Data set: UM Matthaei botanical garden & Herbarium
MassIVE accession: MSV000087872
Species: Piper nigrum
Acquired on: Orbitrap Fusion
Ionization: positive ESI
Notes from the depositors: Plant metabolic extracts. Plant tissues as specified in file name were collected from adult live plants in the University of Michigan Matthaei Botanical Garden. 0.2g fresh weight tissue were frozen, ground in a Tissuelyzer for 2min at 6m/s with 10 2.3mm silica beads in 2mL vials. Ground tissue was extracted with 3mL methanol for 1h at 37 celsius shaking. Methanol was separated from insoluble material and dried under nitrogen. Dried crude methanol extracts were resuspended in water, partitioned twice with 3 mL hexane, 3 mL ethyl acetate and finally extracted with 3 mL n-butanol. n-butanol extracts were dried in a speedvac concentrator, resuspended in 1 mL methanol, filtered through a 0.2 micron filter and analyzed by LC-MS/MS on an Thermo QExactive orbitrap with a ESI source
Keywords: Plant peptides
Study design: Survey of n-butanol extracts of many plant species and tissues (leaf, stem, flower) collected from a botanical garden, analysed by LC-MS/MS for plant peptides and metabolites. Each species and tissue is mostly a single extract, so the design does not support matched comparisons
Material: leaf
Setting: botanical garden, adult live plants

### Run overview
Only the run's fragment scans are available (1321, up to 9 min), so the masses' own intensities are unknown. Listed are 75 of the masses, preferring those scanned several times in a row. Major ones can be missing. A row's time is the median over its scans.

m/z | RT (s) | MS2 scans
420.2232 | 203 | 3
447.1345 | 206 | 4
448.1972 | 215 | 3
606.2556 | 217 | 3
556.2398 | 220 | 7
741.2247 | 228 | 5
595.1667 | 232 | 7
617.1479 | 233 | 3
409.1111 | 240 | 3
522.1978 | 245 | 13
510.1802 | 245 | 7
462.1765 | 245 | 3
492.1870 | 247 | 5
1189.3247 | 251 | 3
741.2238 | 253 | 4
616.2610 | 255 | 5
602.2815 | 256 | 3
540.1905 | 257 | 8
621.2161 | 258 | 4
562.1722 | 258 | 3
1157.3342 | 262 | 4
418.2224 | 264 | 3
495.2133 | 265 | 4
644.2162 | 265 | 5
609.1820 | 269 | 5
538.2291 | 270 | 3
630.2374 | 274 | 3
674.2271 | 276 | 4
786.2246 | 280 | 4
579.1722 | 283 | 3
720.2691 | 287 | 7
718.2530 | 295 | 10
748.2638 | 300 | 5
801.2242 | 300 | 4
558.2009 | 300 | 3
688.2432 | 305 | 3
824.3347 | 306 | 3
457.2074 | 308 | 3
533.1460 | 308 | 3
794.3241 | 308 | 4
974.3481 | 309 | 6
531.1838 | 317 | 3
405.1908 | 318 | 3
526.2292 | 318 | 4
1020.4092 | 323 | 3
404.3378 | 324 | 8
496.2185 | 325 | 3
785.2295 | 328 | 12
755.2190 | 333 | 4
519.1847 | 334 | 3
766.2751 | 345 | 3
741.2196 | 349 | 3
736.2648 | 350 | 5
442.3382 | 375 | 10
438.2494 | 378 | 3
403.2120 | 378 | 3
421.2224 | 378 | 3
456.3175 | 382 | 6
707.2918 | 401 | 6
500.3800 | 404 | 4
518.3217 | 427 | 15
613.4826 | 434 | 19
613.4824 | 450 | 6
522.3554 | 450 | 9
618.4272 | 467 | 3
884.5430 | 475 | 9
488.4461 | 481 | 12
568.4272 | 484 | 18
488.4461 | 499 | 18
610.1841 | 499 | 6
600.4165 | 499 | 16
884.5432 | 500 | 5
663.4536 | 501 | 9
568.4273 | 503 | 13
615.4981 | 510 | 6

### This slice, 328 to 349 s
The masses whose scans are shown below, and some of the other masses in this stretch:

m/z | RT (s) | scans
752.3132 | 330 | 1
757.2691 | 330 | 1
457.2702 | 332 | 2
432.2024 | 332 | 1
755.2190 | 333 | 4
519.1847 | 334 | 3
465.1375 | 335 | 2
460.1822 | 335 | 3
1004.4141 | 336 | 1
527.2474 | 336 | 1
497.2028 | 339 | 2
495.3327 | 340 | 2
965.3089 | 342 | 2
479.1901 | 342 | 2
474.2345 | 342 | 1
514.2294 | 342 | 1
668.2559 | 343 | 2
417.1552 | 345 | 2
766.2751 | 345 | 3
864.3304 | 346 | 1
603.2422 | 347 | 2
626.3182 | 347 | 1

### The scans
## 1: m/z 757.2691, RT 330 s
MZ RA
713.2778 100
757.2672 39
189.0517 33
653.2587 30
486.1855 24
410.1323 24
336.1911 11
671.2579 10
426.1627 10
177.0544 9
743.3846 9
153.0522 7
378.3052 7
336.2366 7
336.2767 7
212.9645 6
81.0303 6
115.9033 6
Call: Tentative composition C36H46NaO16+.
Fragment ions:
  757.2672 = precursor
  713.2778 = C35H46NaO14+ (loss of CO2)
  671.2579 = C31H43O16+ (loss of C5H3Na)
  486.1855 = C24H31NaO9+•
  189.0517 = C9H10NaO3+
  177.0544 = C10H9O3+
  153.0522 = C6H10NaO3+
  81.0303 = C3H6NaO+

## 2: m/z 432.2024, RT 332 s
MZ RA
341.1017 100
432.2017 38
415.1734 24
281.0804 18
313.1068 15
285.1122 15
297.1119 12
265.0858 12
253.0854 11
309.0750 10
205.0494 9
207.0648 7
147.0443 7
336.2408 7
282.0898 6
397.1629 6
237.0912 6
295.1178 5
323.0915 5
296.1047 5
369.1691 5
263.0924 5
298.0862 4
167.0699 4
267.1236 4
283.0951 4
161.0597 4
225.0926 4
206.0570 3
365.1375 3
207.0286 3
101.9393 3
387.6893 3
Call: Tentative composition C23H30NO7+. Much of the strong signal is not assigned to this ion.

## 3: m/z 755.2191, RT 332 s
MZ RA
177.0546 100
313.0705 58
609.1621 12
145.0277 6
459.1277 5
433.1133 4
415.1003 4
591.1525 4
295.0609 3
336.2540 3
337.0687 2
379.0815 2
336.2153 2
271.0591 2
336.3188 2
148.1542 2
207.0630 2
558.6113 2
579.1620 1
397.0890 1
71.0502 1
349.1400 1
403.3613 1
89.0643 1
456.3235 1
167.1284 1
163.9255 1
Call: C37H39O17+; most likely C37H38O17 as [M+H]+. No structure assigned.
Fragment ions:
  609.1621 = C31H29O13+
  459.1277 = C23H23O10+
  313.0705 = C17H13O6+
  177.0546 = C10H9O3+
  145.0277 = C9H5O2+
Ranked candidates for C37H38O17 [M+H]+:
  COc1cc(C=CC(=O)OCC2OC(c3c(O)cc4oc(-c5ccc(O)cc5)cc(=O)c4c3O)C(OC3OC(C)C(O)C(O)C3O)C(O)C2O)ccc1O (in silico) 9%
  COc1cc(C=CC(=O)OCC2OC(c3c(O)cc(O)c4c(=O)cc(-c5ccc(O)cc5)oc34)C(OC3OC(C)C(O)C(O)C3O)C(O)C2O)ccc1O (in silico) 6%
  not listed 85%

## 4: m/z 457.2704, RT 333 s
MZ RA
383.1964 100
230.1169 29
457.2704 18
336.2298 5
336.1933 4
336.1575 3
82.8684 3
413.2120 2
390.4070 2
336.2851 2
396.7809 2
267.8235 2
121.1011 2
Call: Tentative composition C26H37N2O5+. A better scan would help confirm this.
Fragment ions:
  457.2704 = precursor
  383.1964 = C22H27N2O4+ (loss of C4H10O)
  230.1169 = C14H16NO2+

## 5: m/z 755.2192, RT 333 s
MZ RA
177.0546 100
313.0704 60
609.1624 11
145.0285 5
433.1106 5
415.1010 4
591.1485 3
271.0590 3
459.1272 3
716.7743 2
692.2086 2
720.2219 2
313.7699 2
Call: C37H39O17+; most likely C37H38O17 as [M+H]+. No structure assigned.
Fragment ions:
  609.1624 = C31H29O13+
  313.0704 = C17H13O6+
  177.0546 = C10H9O3+
  145.0285 = C9H5O2+
Ranked candidates for C37H38O17 [M+H]+:
  COc1cc(C=CC(=O)OCC2OC(c3c(O)cc4oc(-c5ccc(O)cc5)cc(=O)c4c3O)C(OC3OC(C)C(O)C(O)C3O)C(O)C2O)ccc1O (in silico) 9%
  COc1cc(C=CC(=O)OCC2OC(c3c(O)cc(O)c4c(=O)cc(-c5ccc(O)cc5)oc34)C(OC3OC(C)C(O)C(O)C3O)C(O)C2O)ccc1O (in silico) 6%
  not listed 85%

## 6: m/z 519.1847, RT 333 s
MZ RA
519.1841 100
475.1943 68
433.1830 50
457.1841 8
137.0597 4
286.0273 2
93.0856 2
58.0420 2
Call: Composition C24H32NaO11+; not identified further.
Fragment ions:
  519.1841 = precursor
  475.1943 = C23H32NaO9+ (loss of CO2)
  457.1841 = C23H30NaO8+ (loss of CH2O3)
  433.1830 = C21H30NaO8+ (loss of C3H2O3)
  137.0597 = C8H9O2+

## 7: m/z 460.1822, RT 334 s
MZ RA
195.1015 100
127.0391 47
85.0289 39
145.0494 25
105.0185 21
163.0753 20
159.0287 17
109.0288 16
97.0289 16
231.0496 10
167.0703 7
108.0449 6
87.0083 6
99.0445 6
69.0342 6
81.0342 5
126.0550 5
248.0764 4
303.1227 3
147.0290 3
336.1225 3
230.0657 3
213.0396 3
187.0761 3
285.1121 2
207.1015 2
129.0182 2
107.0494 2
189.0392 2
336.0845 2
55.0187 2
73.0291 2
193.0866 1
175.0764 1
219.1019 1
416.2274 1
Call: C20H30NO11+; most likely C20H26O11 as [M+NH4]+. No structure assigned.
Fragment ions:
  231.0496 = C9H11O7+
  195.1015 = C11H15O3+
  167.0703 = C9H11O3+
  163.0753 = C10H11O2+
  159.0287 = C6H7O5+
  145.0494 = C6H9O4+
  127.0391 = C6H7O3+
  109.0288 = C6H5O2+
  105.0185 = C3H5O4+
  99.0445 = C5H7O2+
  97.0289 = C5H5O2+
  87.0083 = C3H3O3+
  85.0289 = C4H5O2+
  81.0342 = C5H5O+
  69.0342 = C4H5O+
Ranked candidates for C20H26O11 [M+NH4]+:
  C=CCc1cc(OC)c(OC2OC(COC(=O)CC(=O)O)C(O)C(O)C2O)c(OC)c1 (in silico) 11%
  not listed 89%

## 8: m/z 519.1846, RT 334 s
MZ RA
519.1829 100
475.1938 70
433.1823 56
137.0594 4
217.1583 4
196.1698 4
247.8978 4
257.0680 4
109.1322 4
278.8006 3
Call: Composition C24H32NaO11+; not identified further.
Fragment ions:
  519.1829 = precursor
  475.1938 = C23H32NaO9+ (loss of CO2)
  433.1823 = C21H30NaO8+ (loss of C3H2O3)
  217.1583 = C15H21O+
  137.0594 = C8H9O2+

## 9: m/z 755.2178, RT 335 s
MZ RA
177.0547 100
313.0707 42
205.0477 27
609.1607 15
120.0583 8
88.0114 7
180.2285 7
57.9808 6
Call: C37H39O17+; most likely C37H38O17 as [M+H]+. No structure assigned.
Fragment ions:
  609.1607 = C31H29O13+
  313.0707 = C17H13O6+
  177.0547 = C10H9O3+
Ranked candidates for C37H38O17 [M+H]+:
  COc1cc(C=CC(=O)OCC2OC(c3c(O)cc4oc(-c5ccc(O)cc5)cc(=O)c4c3O)C(OC3OC(C)C(O)C(O)C3O)C(O)C2O)ccc1O (in silico) 9%
  COc1cc(C=CC(=O)OCC2OC(c3c(O)cc(O)c4c(=O)cc(-c5ccc(O)cc5)oc34)C(OC3OC(C)C(O)C(O)C3O)C(O)C2O)ccc1O (in silico) 6%
  not listed 85%

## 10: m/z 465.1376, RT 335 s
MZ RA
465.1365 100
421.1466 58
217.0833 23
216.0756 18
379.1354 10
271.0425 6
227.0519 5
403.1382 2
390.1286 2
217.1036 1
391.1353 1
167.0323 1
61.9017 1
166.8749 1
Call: Appears at about the same time as scan 7, and the two masses fit one molecule, C20H26O11, as [M+NH4]+ there and [M+Na]+ here. That would make the ion C20H26NaO11+.
Fragment ions:
  465.1365 = precursor
  421.1466 = C19H26NaO9+ (loss of CO2)
  379.1354 = C17H24NaO8+ (loss of C3H2O3)
  271.0425 = C9H12NaO8+
  227.0519 = C8H12NaO6+
  217.0833 = C11H14NaO3+
  216.0756 = C11H13NaO3+•
Ranked candidates for C20H26O11 [M+Na]+:
  CC=Cc1cc(OC)c(OC2OC(COC(=O)CC(=O)O)C(O)C(O)C2O)c(OC)c1 (in silico) 18%
  not listed 82%

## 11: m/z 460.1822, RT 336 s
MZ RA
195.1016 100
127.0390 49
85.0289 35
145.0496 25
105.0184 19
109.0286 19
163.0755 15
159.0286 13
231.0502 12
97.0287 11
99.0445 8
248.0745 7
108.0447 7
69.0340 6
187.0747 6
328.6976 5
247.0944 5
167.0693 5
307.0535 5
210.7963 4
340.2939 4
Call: C20H30NO11+; most likely C20H26O11 as [M+NH4]+. No structure assigned.
Fragment ions:
  231.0502 = C9H11O7+
  195.1016 = C11H15O3+
  187.0747 = C12H11O2+
  163.0755 = C10H11O2+
  159.0286 = C6H7O5+
  145.0496 = C6H9O4+
  127.0390 = C6H7O3+
  109.0286 = C6H5O2+
  105.0184 = C3H5O4+
  99.0445 = C5H7O2+
  97.0287 = C5H5O2+
  85.0289 = C4H5O2+
  69.0340 = C4H5O+
Ranked candidates for C20H26O11 [M+NH4]+:
  C=CCc1cc(OC)c(OC2OC(COC(=O)CC(=O)O)C(O)C(O)C2O)c(OC)c1 (in silico) 11%
  not listed 89%

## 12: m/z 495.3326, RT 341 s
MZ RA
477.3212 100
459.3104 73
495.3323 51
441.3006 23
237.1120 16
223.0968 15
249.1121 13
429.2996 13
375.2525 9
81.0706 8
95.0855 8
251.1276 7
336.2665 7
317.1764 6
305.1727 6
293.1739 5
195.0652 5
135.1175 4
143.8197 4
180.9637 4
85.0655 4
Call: Tentative composition C28H47O7+.
Fragment ions:
  495.3323 = precursor
  477.3212 = C28H45O6+ (loss of H2O)
  459.3104 = C28H43O5+ (loss of 2 H2O)
  441.3006 = C28H41O4+ (loss of 3 H2O)
  429.2996 = C27H41O4+
  375.2525 = C23H35O4+
  293.1739 = C17H25O4+
  251.1276 = C14H19O4+
  249.1121 = C14H17O4+
  237.1120 = C13H17O4+
  223.0968 = C12H15O4+
  195.0652 = C10H11O4+
  135.1175 = C10H15+
  95.0855 = C7H11+
  81.0706 = C6H9+

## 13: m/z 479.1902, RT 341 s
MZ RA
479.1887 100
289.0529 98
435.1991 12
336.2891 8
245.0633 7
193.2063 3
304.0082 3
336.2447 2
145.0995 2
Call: C22H32NaO10+; most likely C22H32O10 as [M+Na]+. No structure assigned.
Fragment ions:
  479.1887 = precursor
  435.1991 = C21H32NaO8+ (loss of CO2)
  289.0529 = C9H14NaO9+
  245.0633 = C8H14NaO7+
Ranked candidates for C22H32O10 [M+Na]+:
  CC1=CC(=O)CC(C)(C)C1C=CC(C)OC1OC(COC(=O)CC(=O)O)C(O)C(O)C1O (in silico) 16%
  CC(=O)C=CC1C(C)=CC(OC2OC(COC(=O)CC(=O)O)C(O)C(O)C2O)CC1(C)C (in silico) 3%
  not listed 81%

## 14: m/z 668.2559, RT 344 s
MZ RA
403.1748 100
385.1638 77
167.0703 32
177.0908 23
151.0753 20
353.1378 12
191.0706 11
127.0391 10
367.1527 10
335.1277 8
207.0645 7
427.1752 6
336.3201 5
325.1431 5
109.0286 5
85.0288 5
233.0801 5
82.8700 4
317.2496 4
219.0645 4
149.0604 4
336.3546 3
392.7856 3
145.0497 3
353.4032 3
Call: C31H42NO15+; most likely C31H38O15 as [M+NH4]+. No structure assigned.
Fragment ions:
  427.1752 = C24H27O7+
  403.1748 = C22H27O7+
  385.1638 = C22H25O6+
  367.1527 = C22H23O5+
  353.1378 = C21H21O5+
  335.1277 = C21H19O4+
  325.1431 = C20H21O4+
  233.0801 = C13H13O4+
  207.0645 = C11H11O4+
  191.0706 = C11H11O3+
  177.0908 = C11H13O2+
  167.0703 = C9H11O3+
  151.0753 = C9H11O2+
  127.0391 = C6H7O3+
  109.0286 = C6H5O2+
  85.0288 = C4H5O2+

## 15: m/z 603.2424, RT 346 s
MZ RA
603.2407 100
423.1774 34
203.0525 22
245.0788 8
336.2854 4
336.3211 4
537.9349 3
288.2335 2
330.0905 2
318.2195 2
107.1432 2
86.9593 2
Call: Composition C29H40NaO12+; not identified further.
Fragment ions:
  603.2407 = precursor
  423.1774 = C23H28NaO6+
  245.0788 = C12H14NaO4+
  203.0525 = C6H12NaO6+

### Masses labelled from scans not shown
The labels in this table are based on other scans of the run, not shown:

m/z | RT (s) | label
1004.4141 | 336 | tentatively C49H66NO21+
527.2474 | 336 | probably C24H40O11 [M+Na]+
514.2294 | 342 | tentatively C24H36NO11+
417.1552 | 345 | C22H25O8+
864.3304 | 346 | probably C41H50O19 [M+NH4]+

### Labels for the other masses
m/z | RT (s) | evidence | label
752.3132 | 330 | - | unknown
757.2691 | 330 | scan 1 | tentatively C36H46NaO16+
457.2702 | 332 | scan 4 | tentatively C26H37N2O5+
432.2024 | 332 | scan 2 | tentatively C23H30NO7+ (the spectrum may be mixed)
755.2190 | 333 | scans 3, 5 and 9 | probably C37H38O17 [M+H]+
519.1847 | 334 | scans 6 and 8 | C24H32NaO11+
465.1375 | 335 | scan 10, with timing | probably [M+Na]+ of the molecule that gives 460.1822 (C20H26O11)
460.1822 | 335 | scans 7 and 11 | probably C20H26O11 [M+NH4]+
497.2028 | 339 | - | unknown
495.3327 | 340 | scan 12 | tentatively C28H47O7+
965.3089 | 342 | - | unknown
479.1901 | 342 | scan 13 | probably C22H32O10 [M+Na]+
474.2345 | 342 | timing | probably [M+NH4]+ of the molecule that gives 479.1901 (C22H32O10)
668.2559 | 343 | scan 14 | probably C31H38O15 [M+NH4]+
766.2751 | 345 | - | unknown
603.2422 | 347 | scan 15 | C29H40NaO12+
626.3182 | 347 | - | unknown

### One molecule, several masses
- At 335 s, 2 masses probably come from one molecule, C20H26O11: 460.1822 [M+NH4]+ and 465.1375 [M+Na]+.
- At 342 s, 2 masses probably come from one molecule, C22H32O10: 479.1901 [M+Na]+ and 474.2345 [M+NH4]+.